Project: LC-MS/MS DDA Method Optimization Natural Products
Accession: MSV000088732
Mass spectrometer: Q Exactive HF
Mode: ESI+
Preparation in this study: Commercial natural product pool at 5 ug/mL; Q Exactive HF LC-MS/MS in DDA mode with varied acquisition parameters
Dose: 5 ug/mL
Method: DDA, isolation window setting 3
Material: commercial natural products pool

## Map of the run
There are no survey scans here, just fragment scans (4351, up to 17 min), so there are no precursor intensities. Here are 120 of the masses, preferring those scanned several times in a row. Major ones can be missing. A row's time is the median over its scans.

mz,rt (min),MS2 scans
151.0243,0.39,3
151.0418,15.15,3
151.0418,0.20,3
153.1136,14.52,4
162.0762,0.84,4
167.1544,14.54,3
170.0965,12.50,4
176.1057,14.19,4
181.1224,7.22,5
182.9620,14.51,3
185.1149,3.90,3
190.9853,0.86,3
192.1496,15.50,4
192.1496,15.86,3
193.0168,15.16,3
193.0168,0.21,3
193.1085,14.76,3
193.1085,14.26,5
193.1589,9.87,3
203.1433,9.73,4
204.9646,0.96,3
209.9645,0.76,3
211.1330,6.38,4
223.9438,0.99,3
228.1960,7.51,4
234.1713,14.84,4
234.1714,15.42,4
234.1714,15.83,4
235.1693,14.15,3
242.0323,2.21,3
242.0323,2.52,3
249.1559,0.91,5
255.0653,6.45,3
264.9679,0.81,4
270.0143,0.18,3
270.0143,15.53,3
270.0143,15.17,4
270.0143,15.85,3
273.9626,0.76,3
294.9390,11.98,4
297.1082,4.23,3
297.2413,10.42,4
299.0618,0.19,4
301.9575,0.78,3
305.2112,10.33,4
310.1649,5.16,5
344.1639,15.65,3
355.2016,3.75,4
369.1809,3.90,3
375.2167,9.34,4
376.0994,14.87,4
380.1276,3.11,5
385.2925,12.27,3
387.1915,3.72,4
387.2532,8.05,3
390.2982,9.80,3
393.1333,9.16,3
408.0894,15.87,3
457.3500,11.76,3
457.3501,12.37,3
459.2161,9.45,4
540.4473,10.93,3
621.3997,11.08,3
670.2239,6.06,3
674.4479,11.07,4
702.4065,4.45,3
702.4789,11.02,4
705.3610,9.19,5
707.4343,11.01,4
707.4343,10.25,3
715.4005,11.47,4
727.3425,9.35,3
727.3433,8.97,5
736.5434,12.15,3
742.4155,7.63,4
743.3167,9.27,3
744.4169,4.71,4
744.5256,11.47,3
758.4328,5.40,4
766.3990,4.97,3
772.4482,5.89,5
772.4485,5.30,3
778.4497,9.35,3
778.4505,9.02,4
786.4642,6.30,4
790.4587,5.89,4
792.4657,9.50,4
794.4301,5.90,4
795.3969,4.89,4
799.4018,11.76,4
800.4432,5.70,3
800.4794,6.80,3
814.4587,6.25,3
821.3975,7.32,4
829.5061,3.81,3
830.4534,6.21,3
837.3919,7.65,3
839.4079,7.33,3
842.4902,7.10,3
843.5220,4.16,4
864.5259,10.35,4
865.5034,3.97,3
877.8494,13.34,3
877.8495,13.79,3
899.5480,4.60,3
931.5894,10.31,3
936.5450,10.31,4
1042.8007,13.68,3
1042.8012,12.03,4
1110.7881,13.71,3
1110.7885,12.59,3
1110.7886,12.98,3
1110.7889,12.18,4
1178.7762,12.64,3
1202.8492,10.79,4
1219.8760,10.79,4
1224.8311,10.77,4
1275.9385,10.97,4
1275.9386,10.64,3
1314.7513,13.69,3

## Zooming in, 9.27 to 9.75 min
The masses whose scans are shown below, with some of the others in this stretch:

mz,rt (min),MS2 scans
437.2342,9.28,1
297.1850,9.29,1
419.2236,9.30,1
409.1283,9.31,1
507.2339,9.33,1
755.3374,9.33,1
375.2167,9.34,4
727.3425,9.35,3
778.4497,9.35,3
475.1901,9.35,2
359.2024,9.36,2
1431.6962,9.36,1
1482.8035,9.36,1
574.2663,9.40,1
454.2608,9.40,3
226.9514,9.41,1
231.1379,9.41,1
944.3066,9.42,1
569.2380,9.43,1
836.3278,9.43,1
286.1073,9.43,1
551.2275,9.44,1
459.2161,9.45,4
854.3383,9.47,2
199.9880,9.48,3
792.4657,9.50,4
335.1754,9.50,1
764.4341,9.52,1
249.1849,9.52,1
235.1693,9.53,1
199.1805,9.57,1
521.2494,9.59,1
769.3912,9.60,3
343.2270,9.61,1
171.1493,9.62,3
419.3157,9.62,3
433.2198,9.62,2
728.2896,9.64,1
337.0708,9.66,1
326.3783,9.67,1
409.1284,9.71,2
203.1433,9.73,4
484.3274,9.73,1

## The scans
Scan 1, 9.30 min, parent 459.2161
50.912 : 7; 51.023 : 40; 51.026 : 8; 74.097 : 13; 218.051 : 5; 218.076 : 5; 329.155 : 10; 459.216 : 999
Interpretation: Candidate ion formulas, none certain: C21H35N2O7S+, score 0.29. Small ions: 74.097 C4H12N+, 51.023 C4H3+.

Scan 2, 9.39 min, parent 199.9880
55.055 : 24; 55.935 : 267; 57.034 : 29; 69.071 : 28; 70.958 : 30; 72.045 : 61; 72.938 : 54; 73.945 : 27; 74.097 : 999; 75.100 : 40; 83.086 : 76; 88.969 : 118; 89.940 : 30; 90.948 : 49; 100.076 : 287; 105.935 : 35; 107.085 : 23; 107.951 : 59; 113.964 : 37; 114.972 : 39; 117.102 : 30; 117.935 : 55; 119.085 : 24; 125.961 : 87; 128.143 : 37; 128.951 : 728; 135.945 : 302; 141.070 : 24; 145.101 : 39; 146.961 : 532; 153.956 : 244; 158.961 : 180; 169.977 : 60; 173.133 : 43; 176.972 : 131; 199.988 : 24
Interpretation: Reads as inorganic or metal-containing ion. Confidence 0.80.

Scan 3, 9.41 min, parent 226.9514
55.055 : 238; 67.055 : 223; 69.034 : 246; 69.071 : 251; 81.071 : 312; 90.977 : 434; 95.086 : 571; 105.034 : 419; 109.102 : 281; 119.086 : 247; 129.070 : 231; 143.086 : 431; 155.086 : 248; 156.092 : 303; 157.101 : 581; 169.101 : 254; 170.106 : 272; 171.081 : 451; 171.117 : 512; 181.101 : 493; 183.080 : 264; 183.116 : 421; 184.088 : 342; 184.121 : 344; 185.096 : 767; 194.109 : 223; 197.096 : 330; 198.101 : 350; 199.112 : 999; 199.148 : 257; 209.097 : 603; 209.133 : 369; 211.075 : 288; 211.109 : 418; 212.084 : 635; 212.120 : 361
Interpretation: Not annotated.

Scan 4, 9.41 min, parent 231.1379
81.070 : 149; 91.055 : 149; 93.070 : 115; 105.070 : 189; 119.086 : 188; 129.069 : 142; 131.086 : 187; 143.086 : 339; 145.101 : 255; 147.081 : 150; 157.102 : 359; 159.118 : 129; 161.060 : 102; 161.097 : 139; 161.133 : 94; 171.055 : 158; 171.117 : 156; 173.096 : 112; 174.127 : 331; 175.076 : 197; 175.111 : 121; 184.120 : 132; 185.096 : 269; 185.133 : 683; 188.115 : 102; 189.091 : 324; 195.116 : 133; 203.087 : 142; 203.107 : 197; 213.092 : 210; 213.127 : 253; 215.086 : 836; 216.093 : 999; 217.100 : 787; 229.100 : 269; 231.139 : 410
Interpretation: Ion formula C15H19O2+; adduct and structure open. Confidence 1.00.
Candidates, with the chance of each:
Dehydrocostus lactone, C=C1C(=O)OC2C1CCC(=C)C1CCC(=C)C12 as [M+H]+ (0.11)
Eremanthin, C=C1C(=O)OC2C1CC=C(C)C1CCC(=C)C12 as [M+H]+ (0.08)
parthenolide, C=C1C(=O)OC2C1CCC(C)=CCCC1(C)OC21 as [M+H-H2O]+ (0.04)
something else (0.77)

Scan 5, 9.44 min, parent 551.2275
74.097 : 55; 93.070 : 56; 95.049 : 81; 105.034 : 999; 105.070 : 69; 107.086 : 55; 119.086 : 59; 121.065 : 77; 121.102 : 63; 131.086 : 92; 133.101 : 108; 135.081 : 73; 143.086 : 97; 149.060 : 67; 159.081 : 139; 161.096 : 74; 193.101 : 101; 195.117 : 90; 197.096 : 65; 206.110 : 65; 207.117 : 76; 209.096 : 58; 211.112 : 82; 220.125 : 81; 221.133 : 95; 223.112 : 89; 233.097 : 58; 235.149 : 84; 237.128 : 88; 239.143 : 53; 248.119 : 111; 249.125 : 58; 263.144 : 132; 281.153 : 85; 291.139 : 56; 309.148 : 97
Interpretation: Ion formula C31H35O9+; adduct and structure open. Confidence 0.99.

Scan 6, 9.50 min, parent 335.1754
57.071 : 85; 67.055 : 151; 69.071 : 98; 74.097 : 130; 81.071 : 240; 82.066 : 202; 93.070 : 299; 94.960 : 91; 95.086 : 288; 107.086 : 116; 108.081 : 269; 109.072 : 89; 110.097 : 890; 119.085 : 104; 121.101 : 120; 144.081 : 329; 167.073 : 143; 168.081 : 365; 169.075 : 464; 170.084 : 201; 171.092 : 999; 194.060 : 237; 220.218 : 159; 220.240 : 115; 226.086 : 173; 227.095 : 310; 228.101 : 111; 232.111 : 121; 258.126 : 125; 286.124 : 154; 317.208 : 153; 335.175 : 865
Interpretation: Ion formula probably C21H23N2O2+. Confidence 0.61.

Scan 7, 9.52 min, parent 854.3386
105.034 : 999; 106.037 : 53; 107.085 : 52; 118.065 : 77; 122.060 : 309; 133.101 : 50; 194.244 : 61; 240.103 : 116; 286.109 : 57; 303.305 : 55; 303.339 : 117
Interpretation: [M+H]+ of C47H51NO14: Paclitaxel, CC(=O)OC1C(=O)C2(C)C(O)CC3OCC3(OC(C)=O)C2C(OC(=O)c2ccccc2)C2(O)CC(OC(=O)C(O)C(NC(=O)c3ccccc3)c3ccccc3)C(C)=C1C2(C)C, or an isomer much like it. Confidence 0.96.
Candidates for C47H51NO14 [M+H]+, with the chance of each:
Paclitaxel, CC(=O)OC1C(=O)C2(C)C(O)CC3OCC3(OC(C)=O)C2C(OC(=O)c2ccccc2)C2(O)CC(OC(=O)C(O)C(NC(=O)c3ccccc3)c3ccccc3)C(C)=C1C2(C)C (0.35)
CC(=O)OC1C(=O)C2(C)C(O)CC(OC(C)=O)C3(CO3)C2C(OC(=O)c2ccccc2)C2(O)CC(OC(=O)C(O)C(NC(=O)c3ccccc3)c3ccccc3)C(C)=C1C2(C)C (0.08)
CC(=O)OC1C(=O)C2(C)C(O)CC3OCC3(OC(=O)c3ccccc3)C2C(OC(C)=O)C2(O)CC(OC(=O)C(O)C(NC(=O)c3ccccc3)c3ccccc3)C(C)=C1C2(C)C (0.08)
COC(=O)C12COC1CC(O)C1(C)C(=O)C(OC(C)=O)C3=C(C)C(OC(=O)C(O)C(NC(=O)c4ccccc4)c4ccccc4)CC(O)(C(OC(=O)c4ccccc4)C12)C3(C)C (0.08)
CC(=O)OC1C(=O)C2(C)CC(O)C3OCC3(OC(C)=O)C2C(OC(=O)c2ccccc2)C2(O)CC(OC(=O)C(O)C(NC(=O)c3ccccc3)c3ccccc3)C(C)=C1C2(C)C (0.07)
something else (0.34)

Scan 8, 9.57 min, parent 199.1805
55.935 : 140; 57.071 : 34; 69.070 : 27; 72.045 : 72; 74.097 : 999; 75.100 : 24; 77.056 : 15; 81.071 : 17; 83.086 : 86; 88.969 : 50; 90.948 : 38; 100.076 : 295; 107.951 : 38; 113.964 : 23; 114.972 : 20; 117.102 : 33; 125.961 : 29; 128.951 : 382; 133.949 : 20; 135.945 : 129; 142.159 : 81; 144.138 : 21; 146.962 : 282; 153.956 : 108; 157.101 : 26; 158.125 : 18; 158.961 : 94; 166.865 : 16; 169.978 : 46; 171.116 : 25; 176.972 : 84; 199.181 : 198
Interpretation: C11H23N2O+; most likely C11H22N2O as [M+H]+. No structure assigned. Confidence 0.92. Class: Organic carbonic acids and derivatives.
Candidates for C11H22N2O [M+H]+, with the chance of each:
3-cyclohexyl-1,1-diethylurea, CCN(CC)C(=O)NC1CCCCC1 (0.45)
something else (0.55)

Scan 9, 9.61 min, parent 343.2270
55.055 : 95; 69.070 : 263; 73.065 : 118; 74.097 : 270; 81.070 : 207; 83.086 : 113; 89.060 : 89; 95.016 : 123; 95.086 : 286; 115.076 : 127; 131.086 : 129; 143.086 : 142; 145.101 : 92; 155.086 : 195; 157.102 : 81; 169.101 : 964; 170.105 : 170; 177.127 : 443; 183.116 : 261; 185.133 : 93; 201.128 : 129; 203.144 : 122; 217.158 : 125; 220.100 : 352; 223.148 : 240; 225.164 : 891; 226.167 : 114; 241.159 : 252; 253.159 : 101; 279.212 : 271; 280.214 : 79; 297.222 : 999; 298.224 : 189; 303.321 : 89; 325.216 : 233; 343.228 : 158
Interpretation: Ion formula C22H31O3+; adduct and structure open. Confidence 1.00.

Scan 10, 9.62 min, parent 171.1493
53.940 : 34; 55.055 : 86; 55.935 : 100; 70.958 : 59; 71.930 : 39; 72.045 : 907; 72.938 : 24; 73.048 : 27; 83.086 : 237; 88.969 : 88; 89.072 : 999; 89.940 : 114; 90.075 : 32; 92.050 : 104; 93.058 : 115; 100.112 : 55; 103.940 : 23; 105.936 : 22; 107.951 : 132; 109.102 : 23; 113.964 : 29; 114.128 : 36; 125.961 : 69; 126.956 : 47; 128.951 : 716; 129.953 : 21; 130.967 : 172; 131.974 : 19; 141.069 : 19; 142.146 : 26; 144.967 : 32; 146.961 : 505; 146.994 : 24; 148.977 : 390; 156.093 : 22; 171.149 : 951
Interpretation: Fragments: 92.050 C6H6N+, 89.072 C3H9N2O+, 83.086 C6H11+, 72.045 C3H6NO+. C9H19N2O+; most likely C9H18N2O as [M+H]+. No structure assigned. Confidence 0.93.

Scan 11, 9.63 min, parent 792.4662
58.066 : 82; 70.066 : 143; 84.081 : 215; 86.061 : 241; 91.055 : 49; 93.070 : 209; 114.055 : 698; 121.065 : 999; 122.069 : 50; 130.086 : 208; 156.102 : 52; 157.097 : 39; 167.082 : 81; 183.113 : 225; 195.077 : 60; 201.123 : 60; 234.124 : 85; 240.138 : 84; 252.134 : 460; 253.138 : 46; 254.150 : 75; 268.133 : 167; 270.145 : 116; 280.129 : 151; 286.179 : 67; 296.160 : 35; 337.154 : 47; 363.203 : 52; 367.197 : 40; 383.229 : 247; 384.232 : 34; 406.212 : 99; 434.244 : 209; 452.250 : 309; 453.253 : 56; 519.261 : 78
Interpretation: Small ions: 121.065 C8H9O+, 114.055 C5H8NO2+, 93.070 C7H9+, 86.061 C4H8NO+, 84.081 C5H10N+. Possible markers: 84.081 (lysine or pipecolate immonium).

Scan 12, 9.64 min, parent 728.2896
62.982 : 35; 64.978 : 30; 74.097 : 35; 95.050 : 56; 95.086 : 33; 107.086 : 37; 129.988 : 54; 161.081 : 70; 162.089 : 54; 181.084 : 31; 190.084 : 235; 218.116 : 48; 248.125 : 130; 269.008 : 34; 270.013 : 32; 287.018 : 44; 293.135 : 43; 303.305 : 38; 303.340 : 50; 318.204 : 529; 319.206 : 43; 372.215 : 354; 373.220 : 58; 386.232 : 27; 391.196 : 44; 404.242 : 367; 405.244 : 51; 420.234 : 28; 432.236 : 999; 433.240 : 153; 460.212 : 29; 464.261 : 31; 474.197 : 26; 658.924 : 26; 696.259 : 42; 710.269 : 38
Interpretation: Small ions: 161.081 C7H13O4+, 95.050 C6H7O+.

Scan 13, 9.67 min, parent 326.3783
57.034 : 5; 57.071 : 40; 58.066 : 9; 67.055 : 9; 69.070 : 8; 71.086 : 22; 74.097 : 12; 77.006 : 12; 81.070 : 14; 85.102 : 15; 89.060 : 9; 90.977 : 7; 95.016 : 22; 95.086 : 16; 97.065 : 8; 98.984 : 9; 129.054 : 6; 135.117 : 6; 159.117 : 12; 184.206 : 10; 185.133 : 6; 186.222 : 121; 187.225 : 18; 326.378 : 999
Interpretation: [M]+ of C22H48N; probably Didecyl-dimethylammonium, CCCCCCCCCC[N+](C)(C)CCCCCCCCCC or a near isomer. Confidence 0.88. Class: Organonitrogen compounds.

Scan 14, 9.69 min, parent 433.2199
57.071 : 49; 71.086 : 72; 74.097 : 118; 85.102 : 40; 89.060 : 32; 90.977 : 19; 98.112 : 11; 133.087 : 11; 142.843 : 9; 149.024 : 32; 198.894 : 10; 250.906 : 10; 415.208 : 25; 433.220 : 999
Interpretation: Ion formula probably C22H34NaO7+. A better scan would help confirm this. Confidence 0.72.

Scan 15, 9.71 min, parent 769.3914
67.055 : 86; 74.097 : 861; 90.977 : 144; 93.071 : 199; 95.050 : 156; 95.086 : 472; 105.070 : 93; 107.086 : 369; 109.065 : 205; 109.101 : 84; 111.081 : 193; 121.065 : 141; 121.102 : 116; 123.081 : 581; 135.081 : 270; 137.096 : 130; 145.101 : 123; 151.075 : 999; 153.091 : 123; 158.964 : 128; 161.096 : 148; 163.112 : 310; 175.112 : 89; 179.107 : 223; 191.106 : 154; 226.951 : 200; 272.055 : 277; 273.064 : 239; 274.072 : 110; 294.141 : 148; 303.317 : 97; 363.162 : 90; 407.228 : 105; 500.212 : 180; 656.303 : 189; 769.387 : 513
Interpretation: Small ions: 163.112 C11H15O+, 135.081 C9H11O+, 123.081 C8H11O+, 107.086 C8H11+, 95.086 C7H11+.

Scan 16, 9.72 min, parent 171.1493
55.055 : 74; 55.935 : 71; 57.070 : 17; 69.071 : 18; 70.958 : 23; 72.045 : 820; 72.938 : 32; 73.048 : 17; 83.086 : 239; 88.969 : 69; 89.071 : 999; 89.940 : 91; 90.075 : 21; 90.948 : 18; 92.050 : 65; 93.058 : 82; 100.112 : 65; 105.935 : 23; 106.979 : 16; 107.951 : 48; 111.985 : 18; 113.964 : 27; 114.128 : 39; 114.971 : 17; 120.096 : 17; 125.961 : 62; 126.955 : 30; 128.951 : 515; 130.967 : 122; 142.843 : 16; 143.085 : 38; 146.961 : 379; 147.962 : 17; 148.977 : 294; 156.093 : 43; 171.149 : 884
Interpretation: C9H19N2O+; most likely C9H18N2O as [M+H]+. No structure assigned. Confidence 0.94.

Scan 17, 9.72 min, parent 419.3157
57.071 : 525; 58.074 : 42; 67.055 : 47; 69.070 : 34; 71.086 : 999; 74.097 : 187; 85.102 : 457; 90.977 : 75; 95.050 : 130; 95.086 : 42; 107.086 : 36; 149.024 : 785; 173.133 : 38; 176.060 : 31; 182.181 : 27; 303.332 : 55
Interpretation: C26H43O4+; most likely C26H42O4 as [M+H]+. No structure assigned. Confidence 0.95.

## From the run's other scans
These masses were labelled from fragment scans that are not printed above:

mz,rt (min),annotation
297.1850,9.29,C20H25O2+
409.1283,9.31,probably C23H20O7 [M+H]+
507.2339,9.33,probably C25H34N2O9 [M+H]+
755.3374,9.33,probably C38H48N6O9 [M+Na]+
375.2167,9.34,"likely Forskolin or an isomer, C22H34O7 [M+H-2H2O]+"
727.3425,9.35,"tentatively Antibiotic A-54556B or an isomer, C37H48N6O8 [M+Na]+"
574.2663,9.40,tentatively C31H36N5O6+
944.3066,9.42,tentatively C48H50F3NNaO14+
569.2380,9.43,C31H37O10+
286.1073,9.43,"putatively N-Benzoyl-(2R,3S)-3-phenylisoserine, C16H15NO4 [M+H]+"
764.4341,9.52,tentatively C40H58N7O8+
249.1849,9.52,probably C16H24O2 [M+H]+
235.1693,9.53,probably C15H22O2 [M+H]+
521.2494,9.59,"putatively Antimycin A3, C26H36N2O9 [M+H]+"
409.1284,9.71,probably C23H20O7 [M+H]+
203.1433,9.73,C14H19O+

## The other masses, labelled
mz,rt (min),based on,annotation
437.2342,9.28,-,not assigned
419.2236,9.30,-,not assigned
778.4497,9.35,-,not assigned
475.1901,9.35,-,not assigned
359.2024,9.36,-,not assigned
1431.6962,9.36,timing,probably [2M+Na]+ of the molecule that gives 727.3425 (tentatively Antibiotic A-54556B or an isomer)
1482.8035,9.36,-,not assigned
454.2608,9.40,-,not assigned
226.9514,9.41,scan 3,not assigned
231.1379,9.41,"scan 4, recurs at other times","C15H19O2+ (perhaps background, or a peak's tail)"
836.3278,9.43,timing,probably [M+H-H2O]+ of the molecule that gives 854.3383 (Paclitaxel or an isomer)
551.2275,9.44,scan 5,C31H35O9+
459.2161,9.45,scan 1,not assigned
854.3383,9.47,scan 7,"Paclitaxel or an isomer, C47H51NO14 [M+H]+"
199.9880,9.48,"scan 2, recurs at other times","probably an inorganic or metal-containing ion (perhaps background, or a peak's tail)"
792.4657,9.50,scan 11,not assigned
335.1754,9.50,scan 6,tentatively C21H23N2O2+
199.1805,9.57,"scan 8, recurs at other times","probably C11H22N2O [M+H]+ (perhaps background, or a peak's tail)"
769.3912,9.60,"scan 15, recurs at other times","not assigned (perhaps background, or a peak's tail)"
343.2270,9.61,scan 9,C22H31O3+
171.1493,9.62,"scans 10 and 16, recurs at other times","probably C9H18N2O [M+H]+ (perhaps background, or a peak's tail)"
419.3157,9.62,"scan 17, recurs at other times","probably C26H42O4 [M+H]+ (perhaps background, or a peak's tail)"
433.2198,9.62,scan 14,tentatively C22H34NaO7+
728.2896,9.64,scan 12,not assigned
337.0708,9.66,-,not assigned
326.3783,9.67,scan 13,"likely Didecyl-dimethylammonium or an isomer, C22H48N [M]+, usually a lab contaminant"
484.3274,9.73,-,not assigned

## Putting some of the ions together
- At 9.35 min, 2 masses probably come from one molecule, tentatively Antibiotic A-54556B or an isomer (C37H48N6O8): 727.3425 [M+Na]+ and 1431.6962 [2M+Na]+.
- At 9.47 min, 2 masses probably come from one molecule, Paclitaxel or an isomer (C47H51NO14): 854.3383 [M+H]+ and 836.3278 [M+H-H2O]+.